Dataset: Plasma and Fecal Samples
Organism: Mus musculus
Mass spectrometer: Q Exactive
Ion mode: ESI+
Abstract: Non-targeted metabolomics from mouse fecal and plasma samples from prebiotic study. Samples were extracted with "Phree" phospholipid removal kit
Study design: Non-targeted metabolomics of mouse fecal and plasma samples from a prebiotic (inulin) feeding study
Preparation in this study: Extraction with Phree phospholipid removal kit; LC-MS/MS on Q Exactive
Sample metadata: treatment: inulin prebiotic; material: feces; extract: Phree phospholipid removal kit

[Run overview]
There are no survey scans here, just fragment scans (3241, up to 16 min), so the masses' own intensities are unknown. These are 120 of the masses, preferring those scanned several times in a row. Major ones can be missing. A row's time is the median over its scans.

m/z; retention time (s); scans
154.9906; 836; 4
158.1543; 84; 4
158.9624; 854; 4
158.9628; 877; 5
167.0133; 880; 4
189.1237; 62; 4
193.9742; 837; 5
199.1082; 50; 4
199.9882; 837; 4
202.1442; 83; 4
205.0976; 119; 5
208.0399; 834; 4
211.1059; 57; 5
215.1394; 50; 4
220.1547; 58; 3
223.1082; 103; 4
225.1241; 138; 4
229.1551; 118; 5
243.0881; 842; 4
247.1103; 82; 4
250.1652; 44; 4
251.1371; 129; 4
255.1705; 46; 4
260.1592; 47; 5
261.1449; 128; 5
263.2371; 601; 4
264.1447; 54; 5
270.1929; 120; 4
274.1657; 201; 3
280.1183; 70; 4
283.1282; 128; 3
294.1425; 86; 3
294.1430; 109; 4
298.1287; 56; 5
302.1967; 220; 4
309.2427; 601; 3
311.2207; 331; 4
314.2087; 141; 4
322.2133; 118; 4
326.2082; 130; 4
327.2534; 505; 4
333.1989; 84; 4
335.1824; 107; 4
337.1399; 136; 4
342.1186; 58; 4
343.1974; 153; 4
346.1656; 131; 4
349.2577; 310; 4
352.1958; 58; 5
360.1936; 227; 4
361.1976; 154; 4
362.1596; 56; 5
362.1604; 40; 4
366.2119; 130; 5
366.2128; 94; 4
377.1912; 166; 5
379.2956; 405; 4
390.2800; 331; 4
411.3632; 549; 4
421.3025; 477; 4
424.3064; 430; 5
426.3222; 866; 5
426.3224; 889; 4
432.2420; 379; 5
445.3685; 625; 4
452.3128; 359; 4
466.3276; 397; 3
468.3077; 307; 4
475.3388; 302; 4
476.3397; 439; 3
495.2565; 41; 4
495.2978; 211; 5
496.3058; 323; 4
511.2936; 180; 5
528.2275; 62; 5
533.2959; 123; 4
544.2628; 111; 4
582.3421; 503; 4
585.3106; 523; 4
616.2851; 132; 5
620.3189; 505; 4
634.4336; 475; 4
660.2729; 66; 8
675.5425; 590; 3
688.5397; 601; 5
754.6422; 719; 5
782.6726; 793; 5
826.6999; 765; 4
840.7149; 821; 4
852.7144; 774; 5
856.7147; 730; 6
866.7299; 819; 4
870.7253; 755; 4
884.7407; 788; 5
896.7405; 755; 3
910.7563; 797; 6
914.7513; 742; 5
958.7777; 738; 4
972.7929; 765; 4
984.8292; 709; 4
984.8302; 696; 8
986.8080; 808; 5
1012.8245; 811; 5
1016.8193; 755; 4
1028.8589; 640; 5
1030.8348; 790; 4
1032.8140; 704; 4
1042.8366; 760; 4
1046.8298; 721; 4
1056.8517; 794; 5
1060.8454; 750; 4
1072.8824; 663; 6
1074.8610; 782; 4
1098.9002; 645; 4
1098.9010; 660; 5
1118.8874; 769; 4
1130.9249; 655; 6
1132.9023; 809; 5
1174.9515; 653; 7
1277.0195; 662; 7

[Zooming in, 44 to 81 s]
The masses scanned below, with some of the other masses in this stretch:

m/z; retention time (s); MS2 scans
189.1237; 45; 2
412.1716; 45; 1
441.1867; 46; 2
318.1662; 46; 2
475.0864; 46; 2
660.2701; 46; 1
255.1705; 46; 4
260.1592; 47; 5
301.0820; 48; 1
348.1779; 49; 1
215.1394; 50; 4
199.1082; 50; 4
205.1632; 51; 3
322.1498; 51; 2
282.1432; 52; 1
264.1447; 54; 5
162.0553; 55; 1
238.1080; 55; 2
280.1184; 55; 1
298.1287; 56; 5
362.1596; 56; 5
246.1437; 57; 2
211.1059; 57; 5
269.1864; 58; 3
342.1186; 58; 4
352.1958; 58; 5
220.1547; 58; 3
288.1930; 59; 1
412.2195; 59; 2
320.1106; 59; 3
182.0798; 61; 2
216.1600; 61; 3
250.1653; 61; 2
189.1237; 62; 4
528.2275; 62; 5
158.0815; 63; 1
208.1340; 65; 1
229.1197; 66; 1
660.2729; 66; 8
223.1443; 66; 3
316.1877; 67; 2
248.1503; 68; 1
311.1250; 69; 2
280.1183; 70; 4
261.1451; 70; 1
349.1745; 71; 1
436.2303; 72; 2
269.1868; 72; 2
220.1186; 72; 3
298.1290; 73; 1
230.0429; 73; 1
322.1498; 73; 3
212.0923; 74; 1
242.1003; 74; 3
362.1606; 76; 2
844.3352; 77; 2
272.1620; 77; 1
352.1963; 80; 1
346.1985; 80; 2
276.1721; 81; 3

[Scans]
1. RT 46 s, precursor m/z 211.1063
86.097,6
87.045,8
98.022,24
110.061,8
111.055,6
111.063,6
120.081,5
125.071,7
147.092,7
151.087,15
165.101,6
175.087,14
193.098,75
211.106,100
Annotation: Best ion formula, uncertain: C8H16N2NaO3+.

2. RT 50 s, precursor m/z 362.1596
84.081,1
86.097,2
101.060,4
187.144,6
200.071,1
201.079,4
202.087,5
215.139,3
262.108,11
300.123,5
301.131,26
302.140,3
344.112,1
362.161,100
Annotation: Low-mass fragments fit 101.060 C5H9O2+, 86.097 C5H12N+.

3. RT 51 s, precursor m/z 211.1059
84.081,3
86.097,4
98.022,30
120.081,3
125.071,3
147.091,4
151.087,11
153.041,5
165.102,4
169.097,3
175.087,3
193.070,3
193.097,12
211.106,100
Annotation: Mass differences fit CH2O2 to 165.102. Best ion formula, uncertain: C8H16N2NaO3+.

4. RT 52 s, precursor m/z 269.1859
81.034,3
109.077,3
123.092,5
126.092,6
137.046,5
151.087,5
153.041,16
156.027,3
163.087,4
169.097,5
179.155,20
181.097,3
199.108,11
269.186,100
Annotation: Low-mass fragments fit 151.087 C8H11N2O+, 126.092 C7H12NO+, 123.092 C7H11N2+, 109.077 C6H9N2+, 81.034 C5H5O+.

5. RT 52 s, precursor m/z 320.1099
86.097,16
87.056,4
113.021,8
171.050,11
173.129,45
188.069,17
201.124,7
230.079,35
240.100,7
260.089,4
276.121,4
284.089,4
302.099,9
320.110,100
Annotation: Mass differences fit H2O to 302.099, C5H8O4 to 188.069. Composition C14H19NNaO6+; not identified further. Likely class: Carboxylic acids and derivatives.

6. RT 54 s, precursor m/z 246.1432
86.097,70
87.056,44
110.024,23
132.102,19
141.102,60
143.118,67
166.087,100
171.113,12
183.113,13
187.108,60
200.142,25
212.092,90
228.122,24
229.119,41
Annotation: Low-mass fragments fit 143.118 C7H15N2O+, 132.102 C6H14NO2+, 86.097 C5H12N+. Often a marker: 86.097 (leucine or isoleucine immonium); isomers are possible.

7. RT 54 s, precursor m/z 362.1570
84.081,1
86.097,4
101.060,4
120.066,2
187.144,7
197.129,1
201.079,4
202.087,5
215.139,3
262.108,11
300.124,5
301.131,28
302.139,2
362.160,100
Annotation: Low-mass fragments fit 120.066 C4H10NO3+, 101.060 C5H9O2+, 86.097 C5H12N+.

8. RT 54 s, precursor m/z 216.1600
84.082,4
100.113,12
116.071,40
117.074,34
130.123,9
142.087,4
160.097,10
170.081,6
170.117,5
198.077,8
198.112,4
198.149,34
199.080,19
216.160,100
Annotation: Mass differences fit H2O to 198.149, C2H6O to 170.117, C4H8 to 160.097. Best ion formula, uncertain: C11H22NO3+.

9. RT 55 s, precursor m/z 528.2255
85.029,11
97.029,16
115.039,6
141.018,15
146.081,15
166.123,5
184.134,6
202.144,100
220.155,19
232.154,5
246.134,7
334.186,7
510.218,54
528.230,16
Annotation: Low-mass fragments fit 146.081 C6H12NO3+, 115.039 C5H7O3+, 97.029 C5H5O2+, 85.029 C4H5O2+. Ranked ion formulas (unconfirmed): C25H38NO9S+, score 0.28.

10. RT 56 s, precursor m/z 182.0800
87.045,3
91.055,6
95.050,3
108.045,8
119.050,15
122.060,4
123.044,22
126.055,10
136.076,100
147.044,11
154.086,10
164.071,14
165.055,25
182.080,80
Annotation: Mass differences fit NH3 to 165.055, H2O to 164.071, CO to 154.086. Best ion formula, uncertain: C7H13NNaO3+. The call may need more than this one scan.

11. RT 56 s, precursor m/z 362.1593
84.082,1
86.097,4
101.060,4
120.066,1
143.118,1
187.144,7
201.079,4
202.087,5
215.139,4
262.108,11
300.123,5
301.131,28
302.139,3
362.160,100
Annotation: Mass differences fit C2H4O2 to 302.139. Low-mass fragments fit 120.066 C4H10NO3+, 101.060 C5H9O2+, 86.097 C5H12N+.

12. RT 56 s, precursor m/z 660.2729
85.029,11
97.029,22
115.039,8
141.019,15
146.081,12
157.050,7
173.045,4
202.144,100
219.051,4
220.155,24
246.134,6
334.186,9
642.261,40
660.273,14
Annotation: Mass differences fit H2O to 642.261. Low-mass fragments fit 146.081 C6H12NO3+, 115.039 C5H7O3+, 97.029 C5H5O2+, 85.029 C4H5O2+. Ranked ion formulas (unconfirmed): C26H46NO18+, score 0.63; C37H43NO8P+, score 0.24.

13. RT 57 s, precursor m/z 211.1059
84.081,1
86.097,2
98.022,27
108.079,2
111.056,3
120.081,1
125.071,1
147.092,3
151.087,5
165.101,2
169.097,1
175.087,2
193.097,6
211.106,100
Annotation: Best ion formula, uncertain: C8H16N2NaO3+.

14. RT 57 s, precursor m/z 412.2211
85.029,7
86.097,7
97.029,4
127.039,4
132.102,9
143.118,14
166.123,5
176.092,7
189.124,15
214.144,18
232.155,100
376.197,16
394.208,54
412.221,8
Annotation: Best ion formula, uncertain: C17H34NO10+.

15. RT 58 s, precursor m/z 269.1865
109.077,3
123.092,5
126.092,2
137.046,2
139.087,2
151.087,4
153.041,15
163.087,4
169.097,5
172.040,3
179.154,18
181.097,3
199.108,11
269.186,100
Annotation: Low-mass fragments fit 126.092 C7H12NO+, 123.092 C7H11N2+, 109.077 C6H9N2+.

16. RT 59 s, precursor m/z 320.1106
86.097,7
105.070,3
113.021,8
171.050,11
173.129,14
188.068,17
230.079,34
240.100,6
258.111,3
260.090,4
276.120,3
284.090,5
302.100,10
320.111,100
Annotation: Mass differences fit H2O to 302.100, 2 H2O to 284.090, C2H4O2 to 260.090, C5H8O4 to 188.068. [M+Na]+ of C14H19NO6, probably O=C(O)C(Cc1ccccc1)NCC(=O)C(O)C(O)CO.
Possible structures for C14H19NO6 [M+Na]+ (probability): O=C(O)C(Cc1ccccc1)NCC(=O)C(O)C(O)CO (0.70) | O=C(O)C(Cc1ccccc1)NC1OC(CO)C(O)C1O (0.03) | O=C(O)C(Cc1ccccc1)NCC1(O)OCC(O)C1O (0.03) | none of these (0.24)

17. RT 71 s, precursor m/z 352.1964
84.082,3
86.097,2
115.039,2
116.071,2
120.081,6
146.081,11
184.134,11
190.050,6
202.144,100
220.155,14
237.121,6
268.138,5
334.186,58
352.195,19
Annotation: C15H30NO8+; most likely C15H29NO8 as [M+H]+. No structure assigned.

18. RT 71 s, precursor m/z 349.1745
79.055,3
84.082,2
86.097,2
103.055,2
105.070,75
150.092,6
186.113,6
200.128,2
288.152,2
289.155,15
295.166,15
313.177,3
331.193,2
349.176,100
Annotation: Low-mass fragments fit 150.092 C9H12NO+, 105.070 C8H9+.

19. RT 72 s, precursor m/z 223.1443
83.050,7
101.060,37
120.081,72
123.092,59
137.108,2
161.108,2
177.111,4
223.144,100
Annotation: Composition C12H19N2O2+; not identified further.

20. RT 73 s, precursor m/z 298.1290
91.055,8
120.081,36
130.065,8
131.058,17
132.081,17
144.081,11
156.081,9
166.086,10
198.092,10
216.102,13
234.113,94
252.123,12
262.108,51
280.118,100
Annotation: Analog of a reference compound (O=CC(NC(Cc1ccccc1)C(=O)O)C(O)C(O)C(O)CO); mass difference -30.0106, -CH2O. (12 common, 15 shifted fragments) So [M+H]+ of C14H19NO6. Treat the relationship as a lead only.

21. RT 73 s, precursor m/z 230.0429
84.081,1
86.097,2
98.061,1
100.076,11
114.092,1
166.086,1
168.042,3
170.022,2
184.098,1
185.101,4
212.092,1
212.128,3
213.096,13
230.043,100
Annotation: Mass differences fit C2H4O2 to 170.022. Composition C10H9NNaO4+; not identified further. This ion alone may not settle the call.

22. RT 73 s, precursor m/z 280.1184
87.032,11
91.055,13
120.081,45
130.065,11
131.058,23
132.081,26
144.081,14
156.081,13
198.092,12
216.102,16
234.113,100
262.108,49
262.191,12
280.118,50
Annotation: Elutes with scan 20, and together they fit one molecule, C14H19NO6, as [M+H]+ there and [M+H-H2O]+ here. The ion is then C14H18NO5+.

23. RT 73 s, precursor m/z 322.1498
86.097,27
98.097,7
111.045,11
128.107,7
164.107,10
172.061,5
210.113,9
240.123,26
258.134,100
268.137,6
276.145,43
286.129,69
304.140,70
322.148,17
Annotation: Level 3: related to the [M+H]+ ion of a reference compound, CC(C)(C)C(N)C(=O)OCC(=O)C(O)C(O)C(O)CO, with +CO (+27.9949 Da). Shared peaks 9, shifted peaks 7. Formula C13H23NO8, [M+H]+. The formula is firmer than the structure.

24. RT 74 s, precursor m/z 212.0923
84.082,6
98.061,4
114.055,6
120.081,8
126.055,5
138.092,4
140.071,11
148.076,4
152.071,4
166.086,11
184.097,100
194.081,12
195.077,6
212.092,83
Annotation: C10H14NO4+; most likely C10H13NO4 as [M+H]+. No structure assigned.

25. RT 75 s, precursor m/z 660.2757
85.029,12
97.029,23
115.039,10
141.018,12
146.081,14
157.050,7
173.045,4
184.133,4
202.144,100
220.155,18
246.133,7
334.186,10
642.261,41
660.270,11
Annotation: C33H40F2N3O9+ fits the precursor's mass; [M+H]+ of C33H39F2N3O9. Structure not assigned.

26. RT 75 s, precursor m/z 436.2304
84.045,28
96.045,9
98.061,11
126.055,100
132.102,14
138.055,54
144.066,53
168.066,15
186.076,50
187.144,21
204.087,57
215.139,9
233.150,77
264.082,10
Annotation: C18H34N3O9+; most likely C18H33N3O9 as [M+H]+. No structure assigned. Likely class: Organooxygen compounds.
Possible structures for C18H33N3O9 [M+H]+ (probability): CC(=O)NC1C(OC(C)C(N)C(=O)NC(CC(C)C)C(=O)O)OC(CO)C(O)C1O (in silico) (0.10) | CCC(C)C(NC(=O)C(N)C(C)OC1OC(CO)C(O)C(O)C1NC(C)=O)C(=O)O (in silico) (0.06) | none of these (0.84)

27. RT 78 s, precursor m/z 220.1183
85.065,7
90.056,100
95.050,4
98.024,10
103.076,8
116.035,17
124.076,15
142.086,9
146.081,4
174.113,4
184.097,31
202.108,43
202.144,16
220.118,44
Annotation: [M+H]+ of pantothenic acid (C9H17NO5); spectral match. CC(C)(CO)C(O)C(=O)NCCC(=O)O

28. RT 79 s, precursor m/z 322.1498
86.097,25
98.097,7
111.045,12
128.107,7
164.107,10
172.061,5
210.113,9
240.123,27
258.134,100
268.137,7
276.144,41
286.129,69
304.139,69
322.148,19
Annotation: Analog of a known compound (CC(C)(C)C(N)C(=O)OCC(=O)C(O)C(O)C(O)CO); mass difference +27.9949, +CO. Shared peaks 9, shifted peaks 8. That gives C13H23NO8 ([M+H]+). The link is tentative.

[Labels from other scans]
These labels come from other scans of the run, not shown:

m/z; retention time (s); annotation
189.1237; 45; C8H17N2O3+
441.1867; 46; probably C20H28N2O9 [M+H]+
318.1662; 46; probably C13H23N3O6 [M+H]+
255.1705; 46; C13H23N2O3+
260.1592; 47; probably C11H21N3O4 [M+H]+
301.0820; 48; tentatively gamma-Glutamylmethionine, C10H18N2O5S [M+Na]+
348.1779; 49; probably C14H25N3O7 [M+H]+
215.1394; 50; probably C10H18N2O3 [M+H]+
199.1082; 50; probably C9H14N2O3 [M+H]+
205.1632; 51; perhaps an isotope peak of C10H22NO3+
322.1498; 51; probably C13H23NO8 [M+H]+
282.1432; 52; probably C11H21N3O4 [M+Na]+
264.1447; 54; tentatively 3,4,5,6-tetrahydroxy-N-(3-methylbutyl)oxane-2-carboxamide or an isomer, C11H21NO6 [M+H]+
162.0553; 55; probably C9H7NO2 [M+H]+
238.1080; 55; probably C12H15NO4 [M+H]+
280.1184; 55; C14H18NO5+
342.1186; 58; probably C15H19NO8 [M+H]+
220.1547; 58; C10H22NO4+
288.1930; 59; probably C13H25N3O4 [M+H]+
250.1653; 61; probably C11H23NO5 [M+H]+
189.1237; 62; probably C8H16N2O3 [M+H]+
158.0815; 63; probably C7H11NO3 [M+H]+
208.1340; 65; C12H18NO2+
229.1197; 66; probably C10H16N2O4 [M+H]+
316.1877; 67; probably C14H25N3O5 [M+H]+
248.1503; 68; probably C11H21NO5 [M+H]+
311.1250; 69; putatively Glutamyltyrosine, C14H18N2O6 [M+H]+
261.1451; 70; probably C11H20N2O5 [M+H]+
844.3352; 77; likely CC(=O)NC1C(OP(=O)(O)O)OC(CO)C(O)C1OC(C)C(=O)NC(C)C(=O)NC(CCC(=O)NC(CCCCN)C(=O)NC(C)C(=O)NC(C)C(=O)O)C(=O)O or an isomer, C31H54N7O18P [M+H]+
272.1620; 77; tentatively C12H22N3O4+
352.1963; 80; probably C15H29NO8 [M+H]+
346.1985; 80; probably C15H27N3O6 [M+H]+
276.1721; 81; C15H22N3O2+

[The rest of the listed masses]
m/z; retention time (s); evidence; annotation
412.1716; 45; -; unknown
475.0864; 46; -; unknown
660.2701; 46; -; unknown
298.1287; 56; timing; probably [M+H]+ of the molecule that gives 320.1106 (likely O=C(O)C(Cc1ccccc1)NCC(=O)C(O)C(O)CO)
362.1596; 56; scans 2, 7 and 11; unknown
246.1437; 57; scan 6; unknown
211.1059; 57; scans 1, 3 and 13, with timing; probably [M+Na]+ of the molecule that gives 189.1237 (C8H16N2O3)
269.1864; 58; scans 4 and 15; unknown
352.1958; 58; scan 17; probably C15H29NO8 [M+H]+
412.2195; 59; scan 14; tentatively C17H34NO10+
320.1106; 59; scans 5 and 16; likely O=C(O)C(Cc1ccccc1)NCC(=O)C(O)C(O)CO, C14H19NO6 [M+Na]+
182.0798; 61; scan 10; tentatively C7H13NNaO3+
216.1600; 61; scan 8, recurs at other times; tentatively C11H22NO3+ (perhaps background, or a peak's tail)
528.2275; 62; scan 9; unknown
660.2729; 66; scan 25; probably C33H39F2N3O9 [M+H]+
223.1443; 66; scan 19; C12H19N2O2+
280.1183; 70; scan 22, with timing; probably [M+H-H2O]+ of the molecule that gives 298.1290 (C14H19NO6)
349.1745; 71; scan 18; unknown
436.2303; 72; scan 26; probably C18H33N3O9 [M+H]+
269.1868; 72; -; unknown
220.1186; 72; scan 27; putatively pantothenic acid, C9H17NO5 [M+H]+
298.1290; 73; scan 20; probably C14H19NO6 [M+H]+
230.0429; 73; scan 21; probably C10H9NNaO4+
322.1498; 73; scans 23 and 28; probably C13H23NO8 [M+H]+
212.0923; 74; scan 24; probably C10H13NO4 [M+H]+
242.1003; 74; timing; probably [M+Na]+ of the molecule that gives 220.1186 (putatively pantothenic acid)
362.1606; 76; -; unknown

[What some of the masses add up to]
- At 59 s, 2 masses probably come from one molecule, likely O=C(O)C(Cc1ccccc1)NCC(=O)C(O)C(O)CO (C14H19NO6): 320.1106 [M+Na]+ and 298.1287 [M+H]+.
- At 62 s, 2 masses probably come from one molecule, C8H16N2O3: 189.1237 [M+H]+ and 211.1059 [M+Na]+.
- At 72 s, 2 masses probably come from one molecule, putatively pantothenic acid (C9H17NO5): 220.1186 [M+H]+ and 242.1003 [M+Na]+.
- At 73 s, 2 masses probably come from one molecule, C14H19NO6: 298.1290 [M+H]+ and 280.1183 [M+H-H2O]+.